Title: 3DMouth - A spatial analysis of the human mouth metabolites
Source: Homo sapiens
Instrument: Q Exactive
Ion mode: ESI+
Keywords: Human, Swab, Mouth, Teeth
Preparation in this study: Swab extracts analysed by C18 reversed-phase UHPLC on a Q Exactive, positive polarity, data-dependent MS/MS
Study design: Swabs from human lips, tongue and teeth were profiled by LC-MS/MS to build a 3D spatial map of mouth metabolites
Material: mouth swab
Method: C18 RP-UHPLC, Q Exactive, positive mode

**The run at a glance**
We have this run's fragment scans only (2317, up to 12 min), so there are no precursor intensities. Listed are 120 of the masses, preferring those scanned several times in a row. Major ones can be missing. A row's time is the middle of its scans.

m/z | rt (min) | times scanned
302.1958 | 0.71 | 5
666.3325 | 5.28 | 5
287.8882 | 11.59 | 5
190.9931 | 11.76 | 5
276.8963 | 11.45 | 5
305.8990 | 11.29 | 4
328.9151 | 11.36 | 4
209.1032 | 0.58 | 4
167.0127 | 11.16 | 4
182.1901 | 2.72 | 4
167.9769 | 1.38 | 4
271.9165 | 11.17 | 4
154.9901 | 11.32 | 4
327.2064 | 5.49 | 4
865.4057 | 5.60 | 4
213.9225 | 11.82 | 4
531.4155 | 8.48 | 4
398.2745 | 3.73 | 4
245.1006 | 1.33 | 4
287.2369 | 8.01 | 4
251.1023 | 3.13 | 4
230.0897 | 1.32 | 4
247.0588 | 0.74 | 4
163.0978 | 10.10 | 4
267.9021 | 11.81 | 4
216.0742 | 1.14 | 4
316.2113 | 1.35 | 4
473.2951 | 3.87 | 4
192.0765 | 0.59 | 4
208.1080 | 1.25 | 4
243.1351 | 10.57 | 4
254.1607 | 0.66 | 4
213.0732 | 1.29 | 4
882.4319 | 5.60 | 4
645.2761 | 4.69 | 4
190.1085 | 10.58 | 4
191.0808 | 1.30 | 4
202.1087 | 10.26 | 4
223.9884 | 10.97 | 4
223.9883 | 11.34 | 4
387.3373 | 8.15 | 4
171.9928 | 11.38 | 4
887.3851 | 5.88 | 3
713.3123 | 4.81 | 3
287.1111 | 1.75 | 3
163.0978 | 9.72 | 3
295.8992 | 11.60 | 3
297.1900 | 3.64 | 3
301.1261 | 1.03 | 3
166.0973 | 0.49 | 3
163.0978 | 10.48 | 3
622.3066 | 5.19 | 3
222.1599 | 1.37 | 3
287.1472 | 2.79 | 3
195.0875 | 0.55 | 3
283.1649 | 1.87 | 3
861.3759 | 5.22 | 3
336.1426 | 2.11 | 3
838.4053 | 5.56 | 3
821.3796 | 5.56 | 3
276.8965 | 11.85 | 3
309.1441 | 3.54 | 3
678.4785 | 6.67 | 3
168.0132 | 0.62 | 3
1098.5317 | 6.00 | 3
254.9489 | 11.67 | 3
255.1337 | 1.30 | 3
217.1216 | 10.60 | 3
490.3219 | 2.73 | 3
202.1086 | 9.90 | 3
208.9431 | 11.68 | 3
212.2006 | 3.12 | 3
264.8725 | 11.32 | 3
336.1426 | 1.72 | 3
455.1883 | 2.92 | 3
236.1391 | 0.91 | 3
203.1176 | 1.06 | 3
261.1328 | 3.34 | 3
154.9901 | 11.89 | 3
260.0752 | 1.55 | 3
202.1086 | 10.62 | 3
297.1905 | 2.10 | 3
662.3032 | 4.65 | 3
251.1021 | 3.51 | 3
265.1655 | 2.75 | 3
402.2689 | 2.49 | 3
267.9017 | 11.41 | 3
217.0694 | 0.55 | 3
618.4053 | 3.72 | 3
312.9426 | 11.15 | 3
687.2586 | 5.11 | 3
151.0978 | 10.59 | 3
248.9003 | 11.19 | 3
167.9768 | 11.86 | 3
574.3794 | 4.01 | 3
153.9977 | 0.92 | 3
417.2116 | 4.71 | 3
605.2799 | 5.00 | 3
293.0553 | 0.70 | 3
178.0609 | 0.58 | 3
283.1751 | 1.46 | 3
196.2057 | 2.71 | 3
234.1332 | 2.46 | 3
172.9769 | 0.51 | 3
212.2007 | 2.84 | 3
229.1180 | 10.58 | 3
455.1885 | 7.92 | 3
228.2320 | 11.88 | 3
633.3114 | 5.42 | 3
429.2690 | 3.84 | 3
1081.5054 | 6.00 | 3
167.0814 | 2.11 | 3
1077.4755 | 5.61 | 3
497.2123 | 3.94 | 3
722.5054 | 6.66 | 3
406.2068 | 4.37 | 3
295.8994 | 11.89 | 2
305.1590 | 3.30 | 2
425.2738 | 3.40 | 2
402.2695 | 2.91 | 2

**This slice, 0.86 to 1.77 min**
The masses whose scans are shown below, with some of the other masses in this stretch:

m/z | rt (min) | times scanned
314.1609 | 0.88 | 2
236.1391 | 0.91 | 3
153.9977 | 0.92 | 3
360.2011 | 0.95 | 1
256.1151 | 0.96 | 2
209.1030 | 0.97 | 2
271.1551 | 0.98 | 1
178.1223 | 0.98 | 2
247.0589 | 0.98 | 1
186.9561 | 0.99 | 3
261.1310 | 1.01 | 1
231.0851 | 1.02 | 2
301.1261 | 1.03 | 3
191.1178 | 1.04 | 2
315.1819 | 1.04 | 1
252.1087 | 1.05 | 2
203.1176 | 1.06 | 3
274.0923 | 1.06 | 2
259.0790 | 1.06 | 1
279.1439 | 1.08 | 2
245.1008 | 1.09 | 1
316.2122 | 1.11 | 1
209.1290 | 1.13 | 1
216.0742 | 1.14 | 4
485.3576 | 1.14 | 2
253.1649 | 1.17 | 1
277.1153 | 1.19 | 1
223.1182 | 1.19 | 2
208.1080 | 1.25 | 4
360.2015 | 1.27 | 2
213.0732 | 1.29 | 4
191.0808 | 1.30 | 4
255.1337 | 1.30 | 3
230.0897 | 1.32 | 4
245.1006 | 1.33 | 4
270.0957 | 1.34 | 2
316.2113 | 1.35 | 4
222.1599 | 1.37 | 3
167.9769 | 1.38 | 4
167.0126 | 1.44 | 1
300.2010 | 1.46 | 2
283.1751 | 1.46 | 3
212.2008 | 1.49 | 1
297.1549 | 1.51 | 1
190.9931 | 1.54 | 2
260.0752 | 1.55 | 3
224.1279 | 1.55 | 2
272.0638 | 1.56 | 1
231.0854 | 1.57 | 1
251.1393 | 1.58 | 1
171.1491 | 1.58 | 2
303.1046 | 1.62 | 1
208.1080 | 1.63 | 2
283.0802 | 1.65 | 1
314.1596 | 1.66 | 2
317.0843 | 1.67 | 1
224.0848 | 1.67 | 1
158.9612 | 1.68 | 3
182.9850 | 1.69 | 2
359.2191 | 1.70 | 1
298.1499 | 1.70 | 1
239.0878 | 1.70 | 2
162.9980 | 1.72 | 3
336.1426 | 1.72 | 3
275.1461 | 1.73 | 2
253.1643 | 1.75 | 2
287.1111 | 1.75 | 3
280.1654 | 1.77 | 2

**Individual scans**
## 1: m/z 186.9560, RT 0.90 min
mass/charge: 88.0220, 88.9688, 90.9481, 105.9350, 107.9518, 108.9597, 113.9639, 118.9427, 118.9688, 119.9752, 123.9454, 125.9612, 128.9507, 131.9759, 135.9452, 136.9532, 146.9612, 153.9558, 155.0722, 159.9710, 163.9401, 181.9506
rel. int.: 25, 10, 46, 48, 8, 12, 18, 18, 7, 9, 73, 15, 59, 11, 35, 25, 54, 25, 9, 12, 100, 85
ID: Likely inorganic or metal-containing ion.

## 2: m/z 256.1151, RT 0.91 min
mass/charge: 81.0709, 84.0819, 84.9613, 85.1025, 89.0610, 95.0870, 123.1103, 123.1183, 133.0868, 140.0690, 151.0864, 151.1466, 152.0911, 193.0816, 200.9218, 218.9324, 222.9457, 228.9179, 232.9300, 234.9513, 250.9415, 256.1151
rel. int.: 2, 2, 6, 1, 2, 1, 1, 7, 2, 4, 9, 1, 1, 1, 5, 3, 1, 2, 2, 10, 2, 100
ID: Tentative composition C10H19NNaO5+. A better scan would help confirm this.

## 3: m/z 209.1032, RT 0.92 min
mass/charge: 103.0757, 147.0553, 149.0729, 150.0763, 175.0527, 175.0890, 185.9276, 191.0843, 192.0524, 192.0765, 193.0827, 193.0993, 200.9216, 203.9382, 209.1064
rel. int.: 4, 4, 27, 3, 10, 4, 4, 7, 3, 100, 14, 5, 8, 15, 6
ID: Tentative composition C9H13N4O2+. A better scan would help confirm this.
Peak assignments:
- 103.0757 C5H11O2+
- 192.0765 C9H10N3O2+ loss of NH3
Possible structures for C9H12N4O2 [M+H]+ (probability):
- [3-(carbamoylamino)-4-methylphenyl]urea, Cc1ccc(NC(N)=O)cc1NC(N)=O 33%
- not listed 67%

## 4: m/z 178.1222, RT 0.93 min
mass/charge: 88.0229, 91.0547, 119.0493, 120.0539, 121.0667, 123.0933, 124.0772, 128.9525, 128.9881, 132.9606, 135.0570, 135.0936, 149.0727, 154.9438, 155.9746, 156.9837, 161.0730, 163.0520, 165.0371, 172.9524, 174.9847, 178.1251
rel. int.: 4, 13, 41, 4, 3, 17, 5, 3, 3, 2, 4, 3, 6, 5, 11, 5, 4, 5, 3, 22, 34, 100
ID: Losses from the precursor: C3H9N to 119.0493. Fragments with one fitting formula: 91.0547 C7H7+. Formula: undetermined. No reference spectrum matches.

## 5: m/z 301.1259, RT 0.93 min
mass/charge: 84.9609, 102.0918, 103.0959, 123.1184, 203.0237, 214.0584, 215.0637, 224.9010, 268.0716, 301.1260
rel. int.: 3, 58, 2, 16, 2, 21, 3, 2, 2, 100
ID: Ion C13H18N4NaO3+, likely [M+Na]+ of C13H18N4O3; structure open. This ion alone may not settle the call.
Peak assignments:
- 102.0918 C5H12NO+
- 214.0584 C9H9N3NaO2+ loss of C4H9NO
- 301.1260 C13H18N4NaO3+ precursor

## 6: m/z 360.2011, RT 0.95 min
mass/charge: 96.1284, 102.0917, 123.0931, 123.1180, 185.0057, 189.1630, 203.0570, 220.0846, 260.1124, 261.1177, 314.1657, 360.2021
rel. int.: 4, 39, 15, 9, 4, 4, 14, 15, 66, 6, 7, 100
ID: Tentative composition C17H30NO7+. A better scan would help confirm this.
Peak assignments:
- 102.0917 C5H12NO+
- 123.1180 C9H15+
- 260.1124 C11H18NO6+
- 360.2021 C17H30NO7+ precursor

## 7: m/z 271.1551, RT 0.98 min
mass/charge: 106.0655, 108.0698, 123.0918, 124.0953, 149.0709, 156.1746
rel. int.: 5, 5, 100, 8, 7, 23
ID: Tentative composition C15H19N4O+.
Peak assignments:
- 106.0655 C7H8N+
- 123.0918 C7H11N2+
- 149.0709 C8H9N2O+
Possible structures for C15H18N4O [M+H]+ (probability):
- 1,3-bis(5-amino-2-methylphenyl)urea, Cc1ccc(N)cc1NC(=O)Nc1cc(N)ccc1C 45%
- 1,3-bis(3-amino-4-methylphenyl)urea, Cc1ccc(NC(=O)Nc2ccc(C)c(N)c2)cc1N 5%
- 1,3-bis(3-amino-2-methylphenyl)urea, Cc1c(N)cccc1NC(=O)Nc1cccc(N)c1C 3%
- not listed 47%

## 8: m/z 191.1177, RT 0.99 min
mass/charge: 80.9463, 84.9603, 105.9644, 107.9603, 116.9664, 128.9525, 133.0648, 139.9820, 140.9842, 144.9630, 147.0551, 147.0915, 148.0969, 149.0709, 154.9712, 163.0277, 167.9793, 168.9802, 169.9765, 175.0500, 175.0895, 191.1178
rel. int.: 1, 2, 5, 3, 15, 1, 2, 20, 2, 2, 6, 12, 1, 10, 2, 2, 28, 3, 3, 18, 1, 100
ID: Tentative composition C11H15N2O+. A better scan would help confirm this.

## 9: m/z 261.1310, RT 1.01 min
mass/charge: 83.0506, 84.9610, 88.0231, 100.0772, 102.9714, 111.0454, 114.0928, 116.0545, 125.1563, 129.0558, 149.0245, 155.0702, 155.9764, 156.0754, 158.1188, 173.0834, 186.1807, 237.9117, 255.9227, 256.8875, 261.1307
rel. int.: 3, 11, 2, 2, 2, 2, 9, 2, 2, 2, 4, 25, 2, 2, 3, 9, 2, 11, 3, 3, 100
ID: Likely magnesium adduct ion: MgC12H19N3O2+.

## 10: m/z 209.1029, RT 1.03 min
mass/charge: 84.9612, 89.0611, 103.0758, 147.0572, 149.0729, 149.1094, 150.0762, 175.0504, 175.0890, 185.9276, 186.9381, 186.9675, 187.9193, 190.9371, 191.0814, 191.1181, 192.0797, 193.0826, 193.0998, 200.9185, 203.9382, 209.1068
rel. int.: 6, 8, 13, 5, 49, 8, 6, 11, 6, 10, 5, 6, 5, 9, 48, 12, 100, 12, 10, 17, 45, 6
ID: Composition C9H13N4O2+; not identified further. A better scan would help confirm this. Some main peaks are unassigned, so the spectrum may be mixed.

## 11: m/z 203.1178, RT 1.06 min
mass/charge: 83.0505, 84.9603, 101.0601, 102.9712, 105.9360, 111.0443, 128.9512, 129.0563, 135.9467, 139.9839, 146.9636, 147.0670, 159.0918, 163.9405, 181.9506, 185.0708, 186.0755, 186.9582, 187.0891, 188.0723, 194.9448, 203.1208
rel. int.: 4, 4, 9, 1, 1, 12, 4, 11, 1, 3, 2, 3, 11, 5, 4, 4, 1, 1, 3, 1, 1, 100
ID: Fragments with one fitting formula: 159.0918 C10H11N2+. Formula: undetermined. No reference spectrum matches.

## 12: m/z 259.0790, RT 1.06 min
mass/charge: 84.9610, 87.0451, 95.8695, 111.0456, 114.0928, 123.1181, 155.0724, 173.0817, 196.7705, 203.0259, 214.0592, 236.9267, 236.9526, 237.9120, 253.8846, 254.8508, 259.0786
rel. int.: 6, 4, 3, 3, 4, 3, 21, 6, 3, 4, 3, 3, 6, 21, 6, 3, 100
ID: Tentative composition C9H16NaO7+. This ion alone may not settle the call.

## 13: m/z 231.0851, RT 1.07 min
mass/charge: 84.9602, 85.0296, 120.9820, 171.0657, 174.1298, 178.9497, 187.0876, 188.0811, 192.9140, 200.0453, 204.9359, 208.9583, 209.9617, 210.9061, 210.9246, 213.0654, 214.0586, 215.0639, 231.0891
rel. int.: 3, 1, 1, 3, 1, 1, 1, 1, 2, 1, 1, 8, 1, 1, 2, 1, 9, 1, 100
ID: Losses from the precursor: NH3 to 214.0586, C2H4O2 to 171.0657. Formula: undetermined. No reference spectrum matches.

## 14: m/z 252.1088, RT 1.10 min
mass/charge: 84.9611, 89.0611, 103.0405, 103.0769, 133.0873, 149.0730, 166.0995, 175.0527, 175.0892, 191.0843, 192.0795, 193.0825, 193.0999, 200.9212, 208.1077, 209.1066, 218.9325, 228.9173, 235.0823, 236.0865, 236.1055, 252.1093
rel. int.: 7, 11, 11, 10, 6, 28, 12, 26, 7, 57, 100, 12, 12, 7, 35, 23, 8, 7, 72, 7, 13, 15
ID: Tentative composition C10H14N5O3+. A better scan would help confirm this. Some main peaks are unassigned, so the spectrum may be mixed.

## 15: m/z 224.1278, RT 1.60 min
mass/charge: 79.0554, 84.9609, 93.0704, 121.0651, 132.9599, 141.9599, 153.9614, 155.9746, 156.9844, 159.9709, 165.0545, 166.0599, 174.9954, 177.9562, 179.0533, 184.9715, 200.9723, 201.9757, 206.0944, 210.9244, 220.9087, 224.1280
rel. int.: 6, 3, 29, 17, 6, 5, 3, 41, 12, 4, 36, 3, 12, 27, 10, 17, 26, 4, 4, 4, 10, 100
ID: Tentative composition C12H18NO3+. A better scan would help confirm this.

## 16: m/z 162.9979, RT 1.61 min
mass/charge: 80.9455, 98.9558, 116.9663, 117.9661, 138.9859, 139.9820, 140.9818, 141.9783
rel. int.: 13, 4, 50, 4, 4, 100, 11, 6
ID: Likely inorganic or metal-containing ion.

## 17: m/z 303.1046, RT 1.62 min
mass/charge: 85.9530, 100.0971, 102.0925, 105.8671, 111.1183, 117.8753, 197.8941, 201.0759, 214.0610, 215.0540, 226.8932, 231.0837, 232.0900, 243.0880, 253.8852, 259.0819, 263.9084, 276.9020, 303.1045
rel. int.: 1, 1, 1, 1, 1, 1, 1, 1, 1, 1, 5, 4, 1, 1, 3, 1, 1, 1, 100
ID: Tentative composition C11H20NaO8+. A better scan would help confirm this.

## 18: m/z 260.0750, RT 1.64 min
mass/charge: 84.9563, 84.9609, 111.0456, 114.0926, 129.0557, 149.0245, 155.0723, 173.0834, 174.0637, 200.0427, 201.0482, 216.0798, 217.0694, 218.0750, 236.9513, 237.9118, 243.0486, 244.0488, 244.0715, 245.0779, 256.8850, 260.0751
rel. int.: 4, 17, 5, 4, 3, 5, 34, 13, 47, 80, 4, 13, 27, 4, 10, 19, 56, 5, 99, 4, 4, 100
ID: Ion C9H11N5NaO3+, likely [M+Na]+ of C9H11N5O3; structure open.
Peak assignments:
- 173.0834 C9H9N4+ loss of H2NNaO3
- 174.0637 C7H9N3NaO+ loss of C2H2N2O2
- 200.0427 C8H7N3NaO2+ loss of CH4N2O
- 217.0694 C8H10N4NaO2+ loss of HNCO
- 243.0486 C9H8N4NaO3+ loss of NH3
- 260.0751 C9H11N5NaO3+ precursor

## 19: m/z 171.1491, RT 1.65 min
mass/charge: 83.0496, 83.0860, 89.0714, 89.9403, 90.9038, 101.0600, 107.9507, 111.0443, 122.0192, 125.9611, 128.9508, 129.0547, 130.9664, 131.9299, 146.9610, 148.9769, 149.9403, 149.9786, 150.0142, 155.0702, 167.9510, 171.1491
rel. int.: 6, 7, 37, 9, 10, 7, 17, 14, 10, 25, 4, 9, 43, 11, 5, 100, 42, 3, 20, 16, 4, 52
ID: Tentative composition C9H19N2O+. The call may need more than this one scan. Some main peaks are unassigned, so the spectrum may be mixed.

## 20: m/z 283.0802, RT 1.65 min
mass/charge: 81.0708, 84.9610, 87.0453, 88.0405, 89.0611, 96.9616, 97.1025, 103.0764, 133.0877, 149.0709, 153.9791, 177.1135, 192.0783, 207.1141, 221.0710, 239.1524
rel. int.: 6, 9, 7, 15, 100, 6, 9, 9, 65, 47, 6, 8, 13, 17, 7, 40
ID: Fragments with one fitting formula: 103.0764 C5H11O2+, 88.0405 C3H6NO2+, 81.0708 C6H9+. Formula: undetermined. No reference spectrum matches.

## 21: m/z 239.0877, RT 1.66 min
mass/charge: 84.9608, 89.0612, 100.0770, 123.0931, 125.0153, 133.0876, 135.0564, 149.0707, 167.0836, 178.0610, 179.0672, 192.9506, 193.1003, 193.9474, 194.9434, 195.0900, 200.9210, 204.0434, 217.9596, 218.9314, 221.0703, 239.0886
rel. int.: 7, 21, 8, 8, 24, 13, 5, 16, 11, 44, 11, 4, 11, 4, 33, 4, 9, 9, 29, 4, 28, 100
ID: Tentative composition C10H16NaO5+. This ion alone may not settle the call.

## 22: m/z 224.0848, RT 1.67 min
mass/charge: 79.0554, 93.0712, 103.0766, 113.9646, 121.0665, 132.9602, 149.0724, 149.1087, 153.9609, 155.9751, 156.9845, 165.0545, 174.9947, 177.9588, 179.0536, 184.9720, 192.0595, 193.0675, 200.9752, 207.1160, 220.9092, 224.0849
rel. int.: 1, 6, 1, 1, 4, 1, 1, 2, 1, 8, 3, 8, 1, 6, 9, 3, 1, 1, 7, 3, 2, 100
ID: Losses from the precursor: CH4O to 192.0595. Formula: undetermined. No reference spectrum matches.

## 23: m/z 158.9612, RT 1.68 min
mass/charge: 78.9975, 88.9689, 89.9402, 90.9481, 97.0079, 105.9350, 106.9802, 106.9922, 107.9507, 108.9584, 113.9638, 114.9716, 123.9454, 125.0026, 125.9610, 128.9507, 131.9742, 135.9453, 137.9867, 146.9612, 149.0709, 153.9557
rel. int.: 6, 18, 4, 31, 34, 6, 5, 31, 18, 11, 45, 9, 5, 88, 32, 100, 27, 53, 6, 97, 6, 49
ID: Likely inorganic or metal-containing ion.

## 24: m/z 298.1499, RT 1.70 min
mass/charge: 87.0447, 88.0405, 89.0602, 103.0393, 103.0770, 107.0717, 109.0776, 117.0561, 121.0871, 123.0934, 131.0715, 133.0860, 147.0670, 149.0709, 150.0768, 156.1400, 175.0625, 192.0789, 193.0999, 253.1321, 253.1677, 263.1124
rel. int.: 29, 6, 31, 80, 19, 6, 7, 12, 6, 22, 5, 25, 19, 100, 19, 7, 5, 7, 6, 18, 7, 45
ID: Ion C11H24NO8+, likely [M+NH4]+ of C11H20O8; structure open. This ion alone may not settle the call.
Peak assignments:
- 87.0447 C4H7O2+
- 89.0602 C4H9O2+
- 103.0393 C4H7O3+
- 121.0871 C5H13O3+
- 131.0715 C6H11O3+
- 263.1124 C11H19O7+ loss of H2O + NH3

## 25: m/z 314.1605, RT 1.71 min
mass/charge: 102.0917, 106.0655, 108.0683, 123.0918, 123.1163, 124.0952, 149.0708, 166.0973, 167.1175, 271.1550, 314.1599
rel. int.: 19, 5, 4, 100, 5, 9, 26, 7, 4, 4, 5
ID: Formula candidates: C16H20N5O2+, score 0.89. If right, neutral C16H19N5O2, [M+H]+. If C16H20N5O2+: fragments: 167.1175 C9H15N2O+, 166.0973 C8H12N3O+, 149.0708 C8H9N2O+, 123.1163 C9H15+, 123.0918 C7H11N2+, 106.0655 C7H8N+, 102.0917 C5H12NO+. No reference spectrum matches.

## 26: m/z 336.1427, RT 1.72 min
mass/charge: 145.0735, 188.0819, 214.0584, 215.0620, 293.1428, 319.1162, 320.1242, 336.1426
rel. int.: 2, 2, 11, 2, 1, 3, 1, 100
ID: Ion C16H19N5NaO2+, likely [M+Na]+ of C16H19N5O2; structure open.
Peak assignments:
- 145.0735 C7H10N2Na+
- 188.0819 C10H10N3O+
- 214.0584 C9H9N3NaO2+
- 319.1162 C16H16N4NaO2+ loss of NH3
- 336.1426 C16H19N5NaO2+ precursor

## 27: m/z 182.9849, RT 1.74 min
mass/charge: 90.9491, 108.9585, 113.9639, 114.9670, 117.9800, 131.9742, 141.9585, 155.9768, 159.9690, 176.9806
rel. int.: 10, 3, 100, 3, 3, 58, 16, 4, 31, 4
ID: Likely inorganic or metal-containing ion.

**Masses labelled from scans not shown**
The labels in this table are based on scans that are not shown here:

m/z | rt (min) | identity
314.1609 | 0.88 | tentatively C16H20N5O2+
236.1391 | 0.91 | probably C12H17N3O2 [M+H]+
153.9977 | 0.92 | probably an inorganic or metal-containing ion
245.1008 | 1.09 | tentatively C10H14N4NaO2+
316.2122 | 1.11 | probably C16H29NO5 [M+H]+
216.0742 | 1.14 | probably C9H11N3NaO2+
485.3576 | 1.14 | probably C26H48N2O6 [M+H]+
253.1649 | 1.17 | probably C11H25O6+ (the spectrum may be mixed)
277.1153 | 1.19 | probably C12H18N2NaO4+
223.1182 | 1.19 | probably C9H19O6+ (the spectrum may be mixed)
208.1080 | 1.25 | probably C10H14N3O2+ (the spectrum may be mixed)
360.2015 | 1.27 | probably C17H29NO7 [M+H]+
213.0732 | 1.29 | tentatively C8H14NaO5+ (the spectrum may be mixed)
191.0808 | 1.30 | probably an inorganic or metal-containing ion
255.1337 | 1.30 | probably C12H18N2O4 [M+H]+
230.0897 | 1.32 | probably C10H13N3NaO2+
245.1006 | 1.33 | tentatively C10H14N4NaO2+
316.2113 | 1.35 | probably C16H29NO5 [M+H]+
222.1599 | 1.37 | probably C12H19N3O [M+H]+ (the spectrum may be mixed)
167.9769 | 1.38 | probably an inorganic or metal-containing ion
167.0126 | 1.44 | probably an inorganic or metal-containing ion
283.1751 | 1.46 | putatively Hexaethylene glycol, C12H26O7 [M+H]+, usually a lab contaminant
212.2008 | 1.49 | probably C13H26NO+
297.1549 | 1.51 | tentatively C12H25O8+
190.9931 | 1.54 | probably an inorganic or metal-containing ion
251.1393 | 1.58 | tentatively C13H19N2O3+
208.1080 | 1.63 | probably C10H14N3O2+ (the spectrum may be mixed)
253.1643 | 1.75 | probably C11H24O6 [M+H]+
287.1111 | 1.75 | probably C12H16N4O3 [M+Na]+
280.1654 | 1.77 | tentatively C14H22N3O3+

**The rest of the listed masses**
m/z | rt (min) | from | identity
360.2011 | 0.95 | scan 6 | tentatively C17H30NO7+
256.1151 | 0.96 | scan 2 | tentatively C10H19NNaO5+
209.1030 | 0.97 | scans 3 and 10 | tentatively C9H13N4O2+
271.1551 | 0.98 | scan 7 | tentatively C15H19N4O+
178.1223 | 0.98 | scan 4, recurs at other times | unlabelled (perhaps background, or a peak's tail)
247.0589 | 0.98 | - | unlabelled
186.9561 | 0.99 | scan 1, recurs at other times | probably an inorganic or metal-containing ion (perhaps background, or a peak's tail)
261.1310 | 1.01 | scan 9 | probably a magnesium adduct ion
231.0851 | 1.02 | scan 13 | unlabelled
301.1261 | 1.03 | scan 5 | probably C13H18N4O3 [M+Na]+
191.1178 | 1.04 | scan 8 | tentatively C11H15N2O+
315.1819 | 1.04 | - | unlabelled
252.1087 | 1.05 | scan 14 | tentatively C10H14N5O3+ (the spectrum may be mixed)
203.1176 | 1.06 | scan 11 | unlabelled
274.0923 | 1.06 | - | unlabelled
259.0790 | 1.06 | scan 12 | tentatively C9H16NaO7+
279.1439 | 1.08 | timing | probably [M+H]+ of the molecule that gives 301.1261 (C13H18N4O3)
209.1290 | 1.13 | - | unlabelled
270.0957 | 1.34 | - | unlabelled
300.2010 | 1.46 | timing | probably [M+NH4]+ of the molecule that gives 283.1751 (putatively Hexaethylene glycol), usually a lab contaminant
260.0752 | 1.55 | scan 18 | probably C9H11N5O3 [M+Na]+
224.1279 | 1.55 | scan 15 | tentatively C12H18NO3+
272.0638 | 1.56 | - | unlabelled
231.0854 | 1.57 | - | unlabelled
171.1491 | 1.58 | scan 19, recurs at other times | tentatively C9H19N2O+ (the spectrum may be mixed) (perhaps background, or a peak's tail)
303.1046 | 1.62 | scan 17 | tentatively C11H20NaO8+
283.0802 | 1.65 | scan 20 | unlabelled
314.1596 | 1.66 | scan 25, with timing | probably [M+H]+ of the molecule that gives 336.1426 (C16H19N5O2)
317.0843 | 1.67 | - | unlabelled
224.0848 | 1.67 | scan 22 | unlabelled
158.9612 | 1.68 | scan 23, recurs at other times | probably an inorganic or metal-containing ion (perhaps background, or a peak's tail)
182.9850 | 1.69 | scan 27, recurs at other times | probably an inorganic or metal-containing ion (perhaps background, or a peak's tail)
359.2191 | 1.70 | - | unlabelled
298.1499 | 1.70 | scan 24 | probably C11H20O8 [M+NH4]+
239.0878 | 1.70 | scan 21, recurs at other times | tentatively C10H16NaO5+ (perhaps background, or a peak's tail)
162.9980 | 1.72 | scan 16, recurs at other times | probably an inorganic or metal-containing ion (perhaps background, or a peak's tail)
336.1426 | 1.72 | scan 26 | probably C16H19N5O2 [M+Na]+
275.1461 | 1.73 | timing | probably [M+Na]+ of the molecule that gives 253.1643 (C11H24O6)

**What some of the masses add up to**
- At 1.03 min, 2 masses probably come from one molecule, C13H18N4O3: 301.1261 [M+Na]+ and 279.1439 [M+H]+.
- At 1.46 min, 2 masses probably come from one molecule, putatively Hexaethylene glycol (C12H26O7), usually a lab contaminant: 283.1751 [M+H]+ and 300.2010 [M+NH4]+.
- At 1.72 min, 2 masses probably come from one molecule, C16H19N5O2: 336.1426 [M+Na]+ and 314.1596 [M+H]+.
- At 1.75 min, 2 masses probably come from one molecule, C11H24O6: 253.1643 [M+H]+ and 275.1461 [M+Na]+.